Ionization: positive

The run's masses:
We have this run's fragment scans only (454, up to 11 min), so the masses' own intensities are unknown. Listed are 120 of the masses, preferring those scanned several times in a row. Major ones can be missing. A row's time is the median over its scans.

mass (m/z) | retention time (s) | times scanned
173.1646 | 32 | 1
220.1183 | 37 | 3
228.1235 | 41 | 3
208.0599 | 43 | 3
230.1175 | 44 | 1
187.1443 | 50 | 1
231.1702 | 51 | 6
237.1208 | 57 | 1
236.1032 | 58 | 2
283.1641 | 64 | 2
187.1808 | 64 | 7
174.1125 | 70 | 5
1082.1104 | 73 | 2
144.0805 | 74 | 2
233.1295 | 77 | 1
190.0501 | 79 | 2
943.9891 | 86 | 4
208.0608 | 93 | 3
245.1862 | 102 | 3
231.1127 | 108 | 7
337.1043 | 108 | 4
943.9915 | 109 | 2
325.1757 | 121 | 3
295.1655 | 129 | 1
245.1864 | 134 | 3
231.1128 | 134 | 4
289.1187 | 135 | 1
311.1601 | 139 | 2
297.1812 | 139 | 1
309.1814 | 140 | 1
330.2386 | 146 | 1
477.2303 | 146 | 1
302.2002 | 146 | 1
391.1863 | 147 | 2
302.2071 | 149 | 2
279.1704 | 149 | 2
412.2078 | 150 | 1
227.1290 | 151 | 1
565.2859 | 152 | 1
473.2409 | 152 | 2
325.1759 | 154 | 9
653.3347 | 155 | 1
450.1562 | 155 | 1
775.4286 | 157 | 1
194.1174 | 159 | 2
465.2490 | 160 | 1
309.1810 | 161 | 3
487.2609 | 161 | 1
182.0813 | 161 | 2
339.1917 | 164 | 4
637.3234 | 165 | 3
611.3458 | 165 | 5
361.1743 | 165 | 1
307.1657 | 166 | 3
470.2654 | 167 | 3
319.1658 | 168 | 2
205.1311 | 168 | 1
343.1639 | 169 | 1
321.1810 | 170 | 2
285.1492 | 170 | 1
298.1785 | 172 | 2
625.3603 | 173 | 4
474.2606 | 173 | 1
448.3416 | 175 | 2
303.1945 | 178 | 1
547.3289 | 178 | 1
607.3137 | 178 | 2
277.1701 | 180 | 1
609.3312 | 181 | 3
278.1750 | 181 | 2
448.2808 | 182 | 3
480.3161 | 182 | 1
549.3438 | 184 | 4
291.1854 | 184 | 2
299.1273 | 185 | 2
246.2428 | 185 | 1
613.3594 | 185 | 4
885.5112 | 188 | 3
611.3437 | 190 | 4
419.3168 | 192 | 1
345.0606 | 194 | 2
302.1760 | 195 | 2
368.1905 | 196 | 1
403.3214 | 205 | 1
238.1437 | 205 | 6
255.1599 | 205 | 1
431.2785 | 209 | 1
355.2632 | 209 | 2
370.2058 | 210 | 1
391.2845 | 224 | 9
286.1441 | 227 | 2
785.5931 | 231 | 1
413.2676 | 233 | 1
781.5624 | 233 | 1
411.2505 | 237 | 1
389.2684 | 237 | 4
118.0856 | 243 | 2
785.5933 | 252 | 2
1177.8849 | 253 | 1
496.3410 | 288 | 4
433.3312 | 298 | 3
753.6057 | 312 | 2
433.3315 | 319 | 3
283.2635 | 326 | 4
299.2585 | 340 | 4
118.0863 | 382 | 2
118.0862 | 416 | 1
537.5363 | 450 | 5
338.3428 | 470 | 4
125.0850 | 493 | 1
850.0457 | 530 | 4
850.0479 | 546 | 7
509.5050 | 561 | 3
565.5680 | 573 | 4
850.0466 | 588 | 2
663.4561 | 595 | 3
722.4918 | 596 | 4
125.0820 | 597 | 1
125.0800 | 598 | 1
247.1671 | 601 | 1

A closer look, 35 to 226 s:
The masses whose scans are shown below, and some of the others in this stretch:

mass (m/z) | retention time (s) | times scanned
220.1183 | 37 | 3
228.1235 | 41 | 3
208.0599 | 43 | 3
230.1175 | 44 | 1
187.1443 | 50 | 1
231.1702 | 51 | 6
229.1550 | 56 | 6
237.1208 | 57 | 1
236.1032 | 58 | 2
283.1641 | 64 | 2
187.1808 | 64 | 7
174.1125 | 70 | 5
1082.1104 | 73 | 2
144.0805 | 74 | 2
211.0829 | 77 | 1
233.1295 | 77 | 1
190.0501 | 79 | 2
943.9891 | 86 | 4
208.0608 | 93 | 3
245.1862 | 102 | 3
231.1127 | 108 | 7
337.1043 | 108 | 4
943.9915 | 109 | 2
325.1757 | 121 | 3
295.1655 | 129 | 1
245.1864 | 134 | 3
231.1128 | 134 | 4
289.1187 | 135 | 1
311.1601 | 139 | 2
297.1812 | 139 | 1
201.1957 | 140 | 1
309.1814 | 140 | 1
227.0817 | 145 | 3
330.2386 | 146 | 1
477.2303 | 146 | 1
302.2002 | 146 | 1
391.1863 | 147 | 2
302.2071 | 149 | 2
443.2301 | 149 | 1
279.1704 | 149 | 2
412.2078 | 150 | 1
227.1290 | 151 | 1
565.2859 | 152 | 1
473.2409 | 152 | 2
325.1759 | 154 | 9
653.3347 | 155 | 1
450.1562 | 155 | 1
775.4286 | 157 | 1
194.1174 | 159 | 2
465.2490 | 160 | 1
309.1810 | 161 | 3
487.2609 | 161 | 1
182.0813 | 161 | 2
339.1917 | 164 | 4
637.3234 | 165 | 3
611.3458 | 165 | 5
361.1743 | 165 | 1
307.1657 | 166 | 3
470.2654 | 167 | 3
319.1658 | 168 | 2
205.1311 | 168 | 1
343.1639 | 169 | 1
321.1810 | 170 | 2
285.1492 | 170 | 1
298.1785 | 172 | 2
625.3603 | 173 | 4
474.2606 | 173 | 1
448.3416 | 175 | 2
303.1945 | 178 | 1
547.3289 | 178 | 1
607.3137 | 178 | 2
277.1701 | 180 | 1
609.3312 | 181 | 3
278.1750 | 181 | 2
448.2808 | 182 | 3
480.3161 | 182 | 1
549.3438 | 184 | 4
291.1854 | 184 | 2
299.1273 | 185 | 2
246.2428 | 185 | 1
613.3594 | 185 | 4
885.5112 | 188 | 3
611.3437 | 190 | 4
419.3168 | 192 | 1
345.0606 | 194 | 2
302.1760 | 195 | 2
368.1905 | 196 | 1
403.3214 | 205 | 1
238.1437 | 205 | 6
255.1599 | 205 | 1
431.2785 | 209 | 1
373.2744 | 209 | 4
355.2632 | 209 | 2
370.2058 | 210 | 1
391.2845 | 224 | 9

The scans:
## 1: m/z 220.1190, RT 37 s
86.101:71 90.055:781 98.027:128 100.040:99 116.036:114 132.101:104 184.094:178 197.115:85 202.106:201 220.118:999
Tentatively pantothenic acid, CC(C)(CO)C(O)C(=O)NCCC(=O)O (C9H17NO5, [M+H]+). Confidence 0.58.
Structure candidates for C9H17NO5 [M+H]+, most likely first: pantothenic acid, CC(C)(CO)C(O)C(=O)NCCC(=O)O (0.58); 2-[(2,4-dihydroxy-3,3-dimethylbutanoyl)amino]propanoic acid, CC(NC(=O)C(O)C(C)(C)CO)C(=O)O (0.03); not listed (0.39)
Fragment ions: 90.055: C3H8NO2+; 100.040: C4H6NO2+; 132.101: C6H14NO2+ (C3H4O3 lost); 220.118: C9H18NO5+ (precursor)

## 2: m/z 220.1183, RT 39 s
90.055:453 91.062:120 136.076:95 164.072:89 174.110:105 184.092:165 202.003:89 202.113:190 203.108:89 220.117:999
Ion C9H18NO5+, likely [M+H]+ of C9H17NO5; structure open.

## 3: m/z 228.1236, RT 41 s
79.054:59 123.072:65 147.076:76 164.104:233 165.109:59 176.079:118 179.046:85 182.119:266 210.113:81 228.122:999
The ion is C11H18NO4+.

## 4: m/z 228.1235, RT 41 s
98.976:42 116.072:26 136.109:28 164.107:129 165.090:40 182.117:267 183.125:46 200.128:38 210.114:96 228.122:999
Ion C11H18NO4+, likely [M+H]+ of C11H17NO4; structure open. Confidence 0.73.
Fragment ions: 164.107: C10H14NO+ (CH2O2 + H2O lost); 165.090: C10H13O2+ (CH5NO2 lost); 182.117: C10H16NO2+ (CH2O2 lost); 200.128: C10H18NO3+ (CO lost); 210.114: C11H16NO3+ (H2O lost); 228.122: C11H18NO4+ (precursor)

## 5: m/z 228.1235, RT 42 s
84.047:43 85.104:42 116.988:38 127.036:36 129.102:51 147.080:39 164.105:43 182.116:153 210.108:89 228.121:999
The ion is C11H18NO4+.

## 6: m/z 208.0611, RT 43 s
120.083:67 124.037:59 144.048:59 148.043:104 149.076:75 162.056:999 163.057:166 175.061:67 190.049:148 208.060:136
Ion C10H10NO4+, likely [M+H]+ of C10H9NO4; structure open. This scan alone may not settle the call. Confidence 0.92.
Fragment ions: 162.056: C9H8NO2+ (CH2O2 lost); 190.049: C10H8NO3+ (H2O lost); 208.060: C10H10NO4+ (precursor)

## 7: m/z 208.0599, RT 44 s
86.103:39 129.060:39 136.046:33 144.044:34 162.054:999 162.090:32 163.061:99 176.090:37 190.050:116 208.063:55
Ion C10H10NO4+, likely [M+H]+ of C10H9NO4; structure open. This scan alone may not settle the call. Confidence 0.86.
Fragment ions: 162.054: C9H8NO2+ (CH2O2 lost); 190.050: C10H8NO3+ (H2O lost)

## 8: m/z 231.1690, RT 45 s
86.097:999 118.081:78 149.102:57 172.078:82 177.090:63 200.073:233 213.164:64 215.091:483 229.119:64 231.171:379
Ion C11H23N2O3+, likely [M+H]+ of C11H22N2O3; structure open. This scan alone may not settle the call. Confidence 0.90.
Fragment ions: 86.097: C5H12N+; 231.171: C11H23N2O3+ (precursor)

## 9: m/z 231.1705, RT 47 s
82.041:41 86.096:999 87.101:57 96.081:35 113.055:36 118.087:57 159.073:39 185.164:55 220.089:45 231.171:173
[M+H]+ of C11H22N2O3; a weak lead is H-Ile-Val-OH, CCC(C)C(N)C(=O)NC(C(=O)O)C(C)C or something close to it. Confidence 0.53. Likely class: Carboxylic acids and derivatives.
Structure candidates for C11H22N2O3 [M+H]+, most likely first: H-Ile-Val-OH, CCC(C)C(N)C(=O)NC(C(=O)O)C(C)C (0.49); Leucylvaline, CC(C)CC(N)C(=O)NC(C(=O)O)C(C)C (0.06); not listed (0.45)
Fragment ions: 86.096: C5H12N+; 118.087: C5H12NO2+; 185.164: C10H21N2O+ (CH2O2 lost); 231.171: C11H23N2O3+ (precursor)

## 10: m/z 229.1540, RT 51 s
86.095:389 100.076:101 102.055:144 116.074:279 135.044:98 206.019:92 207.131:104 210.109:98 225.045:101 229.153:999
The ion is C11H21N2O3+. This scan alone may not settle the call.

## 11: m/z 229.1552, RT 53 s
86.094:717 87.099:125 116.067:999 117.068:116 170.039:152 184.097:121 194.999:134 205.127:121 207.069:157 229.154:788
Ion C11H21N2O3+, likely [M+H]+ of C11H20N2O3; structure open. Some main peaks are unassigned, so the spectrum may be mixed.

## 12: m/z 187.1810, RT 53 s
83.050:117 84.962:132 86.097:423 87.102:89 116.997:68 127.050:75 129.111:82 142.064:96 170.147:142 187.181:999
The ion is C10H23N2O+. This scan alone may not settle the call.

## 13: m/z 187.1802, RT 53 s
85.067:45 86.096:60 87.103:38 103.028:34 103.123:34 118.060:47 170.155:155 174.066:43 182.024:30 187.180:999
Ion C10H23N2O+, likely [M+H]+ of C10H22N2O; structure open.

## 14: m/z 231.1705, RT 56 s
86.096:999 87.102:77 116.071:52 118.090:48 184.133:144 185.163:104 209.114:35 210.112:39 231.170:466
Ion C11H23N2O3+, likely [M+H]+ of C11H22N2O3; structure open. This scan alone may not settle the call. Confidence 0.88.
Fragment ions: 86.096: C5H12N+; 116.071: C5H10NO2+; 184.133: C10H18NO2+ (CH5NO lost); 231.170: C11H23N2O3+ (precursor)

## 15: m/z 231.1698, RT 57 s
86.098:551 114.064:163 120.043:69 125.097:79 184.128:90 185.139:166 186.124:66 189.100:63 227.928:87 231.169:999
The ion is C11H23N2O3+. This scan alone may not settle the call.

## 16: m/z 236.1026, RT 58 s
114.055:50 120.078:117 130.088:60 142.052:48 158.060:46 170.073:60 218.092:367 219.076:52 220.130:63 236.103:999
Best ion formula, uncertain: C11H14N3O3+. This scan alone may not settle the call. Confidence 0.68.
Fragment ions: 114.055: C5H8NO2+; 142.052: C9H6N2+•; 158.060: C10H8NO+ (CH6N2O2 lost); 218.092: C11H12N3O2+ (H2O lost); 219.076: C11H11N2O3+ (NH3 lost); 236.103: C11H14N3O3+ (precursor)

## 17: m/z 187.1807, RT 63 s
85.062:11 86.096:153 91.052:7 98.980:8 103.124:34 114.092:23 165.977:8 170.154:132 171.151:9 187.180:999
Ion C10H23N2O+, likely [M+H]+ of C10H22N2O; structure open. Confidence 0.98.
Fragment ions: 86.096: C5H12N+; 103.124: C5H15N2+ (C5H8O lost); 114.092: C6H12NO+ (C4H11N lost); 170.154: C10H20NO+ (NH3 lost); 187.180: C10H23N2O+ (precursor)

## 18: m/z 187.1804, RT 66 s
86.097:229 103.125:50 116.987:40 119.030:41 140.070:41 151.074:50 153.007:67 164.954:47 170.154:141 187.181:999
Ion C10H23N2O+, likely [M+H]+ of C10H22N2O; structure open. Confidence 0.98.
Structure candidates for C10H22N2O [M+H]+, most likely first: C5:0 Cadaverine, CCCCC(=O)NCCCCCN (in silico) (0.12); not listed (0.88)
Fragment ions: 86.097: C5H12N+; 170.154: C10H20NO+ (NH3 lost); 187.181: C10H23N2O+ (precursor)

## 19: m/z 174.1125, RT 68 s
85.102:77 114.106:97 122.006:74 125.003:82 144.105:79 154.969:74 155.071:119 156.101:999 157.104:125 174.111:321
Ion C8H16NO3+, likely [M+H]+ of C8H15NO3; structure open. Confidence 0.98.
Fragment ions: 156.101: C8H14NO2+ (H2O lost); 174.111: C8H16NO3+ (precursor)

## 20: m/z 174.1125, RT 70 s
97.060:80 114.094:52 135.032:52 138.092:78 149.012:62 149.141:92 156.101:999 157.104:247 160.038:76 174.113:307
Ion C8H16NO3+, likely [M+H]+ of C8H15NO3; structure open. Confidence 0.94.
Structure candidates for C8H15NO3 [M+H]+, most likely first: 8-methyl-8-azabicyclo[3.2.1]octane-3,6,7-triol, CN1C2CC(O)CC1C(O)C2O (0.10); swainsonine, OC1CN2CCCC(O)C2C1O (0.08); not listed (0.82)
Fragment ions: 156.101: C8H14NO2+ (H2O lost); 174.113: C8H16NO3+ (precursor)

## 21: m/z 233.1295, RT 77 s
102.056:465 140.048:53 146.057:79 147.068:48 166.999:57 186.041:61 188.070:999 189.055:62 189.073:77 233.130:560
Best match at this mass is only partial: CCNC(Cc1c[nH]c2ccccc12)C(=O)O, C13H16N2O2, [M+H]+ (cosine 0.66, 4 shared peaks). Ranked ion formulas (unconfirmed): C13H17N2O2+ 0.52. If right, neutral C13H16N2O2, [M+H]+. Under C13H17N2O2+: assigned ions: 188.070 C11H10NO2+, 102.056 C4H8NO2+.

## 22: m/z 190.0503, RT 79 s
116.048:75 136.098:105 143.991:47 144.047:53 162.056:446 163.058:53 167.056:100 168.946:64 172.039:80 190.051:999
Ion C10H8NO3+, likely [M+H]+ of C10H7NO3; structure open. Confidence 0.96.
Structure candidates for C10H7NO3 [M+H]+, most likely first: 8-hydroxy-2-quinolinecarboxylic acid, O=C(O)c1ccc2cccc(O)c2n1 (0.14); (8-hydroxyquinolin-2-yl) formate, O=COc1ccc2cccc(O)c2n1 (0.09); not listed (0.77)
Fragment ions: 116.048: C8H6N+ (C2H2O3 lost); 162.056: C9H8NO2+ (CO lost); 172.039: C10H6NO2+ (H2O lost); 190.051: C10H8NO3+ (precursor)

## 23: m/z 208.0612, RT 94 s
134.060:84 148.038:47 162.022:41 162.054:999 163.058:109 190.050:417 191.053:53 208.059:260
Ion C10H10NO4+, likely [M+H]+ of C10H9NO4; structure open. Confidence 0.97.
Structure candidates for C10H9NO4 [M+H]+, most likely first: 2-(6-hydroxy-2-oxo-1,3-dihydroindol-3-yl)acetic acid, O=C(O)CC1C(=O)Nc2cc(O)ccc21 (0.08); 2-(7-hydroxy-2-oxo-1,3-dihydroindol-3-yl)acetic acid, O=C(O)CC1C(=O)Nc2c(O)cccc21 (0.07); 2-(5-hydroxy-2-oxo-1,3-dihydroindol-3-yl)acetic acid, O=C(O)CC1C(=O)Nc2ccc(O)cc21 (in silico) (0.05); not listed (0.80)
Fragment ions: 134.060: C8H8NO+ (C2H2O3 lost); 148.038: C8H6NO2+ (C2H4O2 lost); 162.054: C9H8NO2+ (CH2O2 lost); 190.050: C10H8NO3+ (H2O lost); 208.059: C10H10NO4+ (precursor)

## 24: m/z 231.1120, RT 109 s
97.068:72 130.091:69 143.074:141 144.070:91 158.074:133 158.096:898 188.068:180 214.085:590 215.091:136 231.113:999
The ion is C13H15N2O2+. Confidence 0.94.
Structure candidates for C13H14N2O2 [M+H]+, most likely first: Tetrahydroharman-3-carboxylic acid, CC1NC(C(=O)O)Cc2c1[nH]c1ccccc21 (0.16); not listed (0.84)
Fragment ions: 143.074: C10H9N+•; 158.096: C11H12N+ (C2H3NO2 lost); 214.085: C13H12NO2+ (NH3 lost); 231.113: C13H15N2O2+ (precursor)

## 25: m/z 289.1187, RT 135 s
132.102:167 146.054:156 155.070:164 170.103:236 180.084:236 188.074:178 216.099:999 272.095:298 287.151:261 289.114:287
Ion C15H17N2O4+, likely [M+H]+ of C15H16N2O4; structure open. Some main peaks are unassigned, so the spectrum may be mixed.

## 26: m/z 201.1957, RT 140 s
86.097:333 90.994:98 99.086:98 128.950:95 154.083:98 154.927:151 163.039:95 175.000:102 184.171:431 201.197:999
Best ion formula, uncertain: C11H25N2O+. This scan alone may not settle the call.

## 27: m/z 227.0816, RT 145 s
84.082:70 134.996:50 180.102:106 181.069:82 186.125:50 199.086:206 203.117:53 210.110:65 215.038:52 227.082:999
Best ion formula, uncertain: C13H11N2O2+.

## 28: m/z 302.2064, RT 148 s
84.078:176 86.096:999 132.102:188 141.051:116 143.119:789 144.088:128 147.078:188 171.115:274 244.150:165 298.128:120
Ion C14H28N3O4+, likely [M+H]+ of C14H27N3O4; structure open. This scan alone may not settle the call. Confidence 0.85.
Structure candidates for C14H27N3O4 [M+H]+, most likely first: Gly-Leu-Ile, CCC(C)C(NC(=O)C(CC(C)C)NC(=O)CN)C(=O)O (0.06); Gly-Leu-Leu, CC(C)CC(NC(=O)C(CC(C)C)NC(=O)CN)C(=O)O (0.04); CC(C)CC(N)C(=O)NCC(=O)NC(CC(C)C)C(=O)O (0.04); Gly-Ile-Leu, CCC(C)C(NC(=O)CN)C(=O)NC(CC(C)C)C(=O)O (0.03); Gly-Ile-Ile, CCC(C)C(NC(=O)C(NC(=O)CN)C(C)CC)C(=O)O (0.03); not listed (0.80)
Fragment ions: 86.096: C5H12N+; 132.102: C6H14NO2+; 143.119: C7H15N2O+; 147.078: C8H9N3+•

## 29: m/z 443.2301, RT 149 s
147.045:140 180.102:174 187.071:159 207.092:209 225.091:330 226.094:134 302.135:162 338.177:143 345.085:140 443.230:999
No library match. Formula: undetermined.

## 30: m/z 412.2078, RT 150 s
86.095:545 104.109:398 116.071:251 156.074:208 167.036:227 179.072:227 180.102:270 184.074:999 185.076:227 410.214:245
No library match. Formula: undetermined. By mass alone: 116.071 C5H10NO2+.

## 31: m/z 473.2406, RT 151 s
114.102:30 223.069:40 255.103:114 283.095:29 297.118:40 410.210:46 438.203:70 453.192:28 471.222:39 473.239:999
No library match. Formula: undetermined. Mass differences fit H2O + NH3 to 438.203. By mass alone: 114.102 C5H12N3+.

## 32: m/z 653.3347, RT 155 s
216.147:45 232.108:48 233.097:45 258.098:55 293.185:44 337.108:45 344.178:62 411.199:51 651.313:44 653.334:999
Best ion formula, uncertain: C28H54NaO15+. This ion alone may not settle the call.

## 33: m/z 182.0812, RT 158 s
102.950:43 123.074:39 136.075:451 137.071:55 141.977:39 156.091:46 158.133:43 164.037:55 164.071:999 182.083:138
Ion C9H12NO3+, likely [M+H]+ of C9H11NO3; structure open. This scan alone may not settle the call. Confidence 0.82.
Fragment ions: 136.075: C8H10NO+ (CH2O2 lost); 164.071: C9H10NO2+ (H2O lost); 182.083: C9H12NO3+ (precursor)

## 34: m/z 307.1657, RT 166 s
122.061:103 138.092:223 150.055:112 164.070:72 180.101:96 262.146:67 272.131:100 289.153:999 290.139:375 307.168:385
Ion C16H23N2O4+, likely [M+H]+ of C16H22N2O4; structure open. Confidence 0.73.
Fragment ions: 138.092: C8H12NO+; 150.055: C8H8NO2+; 164.070: C9H10NO2+; 180.101: C10H14NO2+; 289.153: C16H21N2O3+ (H2O lost); 290.139: C16H20NO4+ (NH3 lost); 307.168: C16H23N2O4+ (precursor)

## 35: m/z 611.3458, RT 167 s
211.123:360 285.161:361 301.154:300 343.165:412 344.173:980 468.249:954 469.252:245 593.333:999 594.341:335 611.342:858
Ion C33H47N4O7+, likely [M+H]+ of C33H46N4O7; structure open. Confidence 0.95. Likely class: Tetrapyrroles and derivatives.
Fragment ions: 211.123: C14H15N2+; 285.161: C17H21N2O2+; 301.154: C17H21N2O3+; 343.165: C19H23N2O4+; 344.173: C19H24N2O4+•; 468.249: C26H34N3O5+; 593.333: C33H45N4O6+ (H2O lost); 594.341: C33H46N4O6+•; 611.342: C33H47N4O7+ (precursor)

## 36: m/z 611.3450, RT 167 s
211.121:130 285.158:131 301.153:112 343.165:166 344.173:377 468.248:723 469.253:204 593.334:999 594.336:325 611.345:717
Ion C33H47N4O7+, likely [M+H]+ of C33H46N4O7; structure open. Confidence 0.97. Likely class: Tetrapyrroles and derivatives.
Fragment ions: 211.121: C14H15N2+; 285.158: C17H21N2O2+; 301.153: C17H21N2O3+; 343.165: C19H23N2O4+; 468.248: C26H34N3O5+; 593.334: C33H45N4O6+ (H2O lost); 611.345: C33H47N4O7+ (precursor)

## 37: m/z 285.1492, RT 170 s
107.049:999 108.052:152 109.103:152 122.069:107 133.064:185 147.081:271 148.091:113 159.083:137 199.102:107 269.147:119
The ion is C18H21O3+. Confidence 0.99.
Structure candidates for C18H22O4 [M+H-H2O]+, most likely first: Enterodiol, OCC(Cc1cccc(O)c1)C(CO)Cc1cccc(O)c1 (0.28); not listed (0.72)
Fragment ions: 107.049: C7H7O+; 133.064: C9H9O+; 147.081: C10H11O+

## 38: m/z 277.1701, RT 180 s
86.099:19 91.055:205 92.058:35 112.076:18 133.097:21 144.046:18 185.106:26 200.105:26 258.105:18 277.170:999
Best ion formula, uncertain: C19H21N2+. Confidence 0.56.
Fragment ions: 91.055: C7H7+; 185.106: C12H13N2+ (C7H8 lost); 277.170: C19H21N2+ (precursor)

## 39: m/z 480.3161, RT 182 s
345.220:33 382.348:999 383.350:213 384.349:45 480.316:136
Ion C27H46NO4S+, likely [M+H]+ of C27H45NO4S; structure open. Confidence 0.72. Likely class: Steroids and steroid derivatives. This scan alone may not settle the call.
Fragment ions: 382.348: C27H44N+ (H2O4S lost); 480.316: C27H46NO4S+ (precursor)

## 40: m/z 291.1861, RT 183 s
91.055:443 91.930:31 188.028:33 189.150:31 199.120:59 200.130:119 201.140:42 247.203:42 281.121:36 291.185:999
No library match. Ranked ion formulas (unconfirmed): C20H23N2+ 0.78. If right, neutral C20H22N2, [M+H]+. By mass alone: 91.055 C7H7+.

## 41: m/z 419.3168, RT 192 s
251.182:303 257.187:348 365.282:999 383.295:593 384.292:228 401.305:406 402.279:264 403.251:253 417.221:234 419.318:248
Best ion formula, uncertain: C26H43O4+. Some main peaks are unassigned, so the spectrum may be mixed.

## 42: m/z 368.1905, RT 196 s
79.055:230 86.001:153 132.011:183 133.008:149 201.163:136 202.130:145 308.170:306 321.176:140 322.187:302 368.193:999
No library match. Formula: undetermined. Mass differences fit C2H4O2 to 308.170. By mass alone: 79.055 C6H7+.

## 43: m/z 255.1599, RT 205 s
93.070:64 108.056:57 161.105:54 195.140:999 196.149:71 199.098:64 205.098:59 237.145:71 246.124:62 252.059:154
The ion is C14H23O4+. This scan alone may not settle the call.

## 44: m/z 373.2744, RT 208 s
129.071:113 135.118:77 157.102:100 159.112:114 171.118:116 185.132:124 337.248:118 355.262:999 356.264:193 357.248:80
The ion is C24H37O3+. Confidence 0.99. Likely class: Steroids and steroid derivatives.
Fragment ions: 135.118: C10H15+; 157.102: C12H13+; 185.132: C14H17+; 355.262: C24H35O2+ (H2O lost)

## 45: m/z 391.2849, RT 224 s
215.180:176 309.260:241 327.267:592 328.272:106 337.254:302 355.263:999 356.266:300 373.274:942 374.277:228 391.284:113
[M+H]+ of C24H38O4. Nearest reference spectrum 12-Ketolithocholic acid, CC(CCC(=O)O)C1CCC2C3CCC4CC(O)CCC4(C)C3CC(=O)C12C; the fit is partial, so an isomer is as likely.
Fragment ions: 215.180: C16H23+; 327.267: C23H35O+ (CH2O2 + H2O lost); 337.254: C24H33O+ (3 H2O lost); 355.263: C24H35O2+ (2 H2O lost); 373.274: C24H37O3+ (H2O lost); 391.284: C24H39O4+ (precursor)

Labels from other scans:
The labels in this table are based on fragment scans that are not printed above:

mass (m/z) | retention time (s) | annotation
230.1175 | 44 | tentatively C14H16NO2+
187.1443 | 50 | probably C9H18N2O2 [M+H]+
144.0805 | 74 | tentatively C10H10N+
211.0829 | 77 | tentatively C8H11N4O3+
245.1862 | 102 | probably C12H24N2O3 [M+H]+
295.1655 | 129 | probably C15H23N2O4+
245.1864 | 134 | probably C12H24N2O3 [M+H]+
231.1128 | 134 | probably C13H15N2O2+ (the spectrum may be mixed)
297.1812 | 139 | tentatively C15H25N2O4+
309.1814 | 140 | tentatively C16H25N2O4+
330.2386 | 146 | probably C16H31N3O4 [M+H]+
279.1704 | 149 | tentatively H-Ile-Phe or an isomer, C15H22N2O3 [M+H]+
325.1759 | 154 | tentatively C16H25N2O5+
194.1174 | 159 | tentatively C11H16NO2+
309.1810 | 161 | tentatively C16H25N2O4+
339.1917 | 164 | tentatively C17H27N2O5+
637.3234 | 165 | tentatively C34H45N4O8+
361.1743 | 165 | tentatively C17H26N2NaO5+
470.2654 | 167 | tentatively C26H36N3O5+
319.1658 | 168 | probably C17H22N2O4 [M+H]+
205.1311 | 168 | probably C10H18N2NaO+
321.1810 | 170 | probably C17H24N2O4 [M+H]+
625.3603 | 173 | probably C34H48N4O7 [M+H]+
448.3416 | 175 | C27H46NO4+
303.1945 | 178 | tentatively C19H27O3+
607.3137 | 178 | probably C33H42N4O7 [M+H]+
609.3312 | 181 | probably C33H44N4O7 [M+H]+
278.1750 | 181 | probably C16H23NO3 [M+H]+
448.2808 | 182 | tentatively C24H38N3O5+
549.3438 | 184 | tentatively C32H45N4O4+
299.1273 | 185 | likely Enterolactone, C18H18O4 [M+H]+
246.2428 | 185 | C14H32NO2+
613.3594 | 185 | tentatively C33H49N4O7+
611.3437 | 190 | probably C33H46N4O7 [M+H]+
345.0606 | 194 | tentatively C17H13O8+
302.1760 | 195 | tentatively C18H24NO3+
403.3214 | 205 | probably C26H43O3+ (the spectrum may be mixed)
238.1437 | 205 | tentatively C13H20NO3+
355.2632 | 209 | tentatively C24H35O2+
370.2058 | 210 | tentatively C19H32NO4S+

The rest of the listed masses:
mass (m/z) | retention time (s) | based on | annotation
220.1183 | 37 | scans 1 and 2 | tentatively pantothenic acid, C9H17NO5 [M+H]+
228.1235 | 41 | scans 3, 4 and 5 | probably C11H17NO4 [M+H]+
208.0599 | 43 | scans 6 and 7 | probably C10H9NO4 [M+H]+
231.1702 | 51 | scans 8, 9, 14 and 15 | tentatively H-Ile-Val-OH or an isomer, C11H22N2O3 [M+H]+
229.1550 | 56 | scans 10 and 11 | probably C11H20N2O3 [M+H]+ (the spectrum may be mixed)
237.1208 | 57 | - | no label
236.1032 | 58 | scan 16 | tentatively C11H14N3O3+
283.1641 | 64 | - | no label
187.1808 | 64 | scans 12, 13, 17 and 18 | probably C10H22N2O [M+H]+
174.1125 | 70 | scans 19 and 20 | probably C8H15NO3 [M+H]+
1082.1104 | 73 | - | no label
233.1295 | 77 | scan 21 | no label
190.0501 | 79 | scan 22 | probably C10H7NO3 [M+H]+
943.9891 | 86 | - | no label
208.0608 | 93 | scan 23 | probably C10H9NO4 [M+H]+
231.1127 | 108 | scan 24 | C13H15N2O2+
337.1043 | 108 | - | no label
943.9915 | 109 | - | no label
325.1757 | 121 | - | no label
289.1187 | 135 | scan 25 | probably C15H16N2O4 [M+H]+ (the spectrum may be mixed)
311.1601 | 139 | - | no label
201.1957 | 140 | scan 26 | tentatively C11H25N2O+
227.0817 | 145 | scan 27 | tentatively C13H11N2O2+
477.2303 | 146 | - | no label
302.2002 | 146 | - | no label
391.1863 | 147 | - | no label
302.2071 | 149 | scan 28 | probably C14H27N3O4 [M+H]+
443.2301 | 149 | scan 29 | no label
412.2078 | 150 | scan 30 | no label
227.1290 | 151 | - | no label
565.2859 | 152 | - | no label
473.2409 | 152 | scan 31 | no label
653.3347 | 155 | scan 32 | tentatively C28H54NaO15+
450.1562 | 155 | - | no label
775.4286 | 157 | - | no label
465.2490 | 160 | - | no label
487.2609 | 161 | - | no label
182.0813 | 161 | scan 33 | probably C9H11NO3 [M+H]+
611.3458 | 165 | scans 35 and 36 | probably C33H46N4O7 [M+H]+
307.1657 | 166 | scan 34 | probably C16H22N2O4 [M+H]+
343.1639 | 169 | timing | probably [M+Na]+ of the molecule that gives 321.1810 (C17H24N2O4)
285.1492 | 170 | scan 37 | C18H21O3+
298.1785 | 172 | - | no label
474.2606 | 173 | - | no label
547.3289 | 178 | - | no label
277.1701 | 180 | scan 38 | tentatively C19H21N2+
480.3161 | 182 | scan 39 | probably C27H45NO4S [M+H]+
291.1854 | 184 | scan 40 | no label
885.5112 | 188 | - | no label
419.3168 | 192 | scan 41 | tentatively C26H43O4+ (the spectrum may be mixed)
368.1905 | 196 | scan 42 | no label
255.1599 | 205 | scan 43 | probably C14H23O4+
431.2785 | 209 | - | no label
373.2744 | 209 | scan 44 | C24H37O3+
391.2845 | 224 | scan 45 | tentatively 12-Ketolithocholic acid or an isomer, C24H38O4 [M+H]+

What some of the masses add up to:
- At 170 s, 2 masses probably come from one molecule, C17H24N2O4: 321.1810 [M+H]+ and 343.1639 [M+Na]+.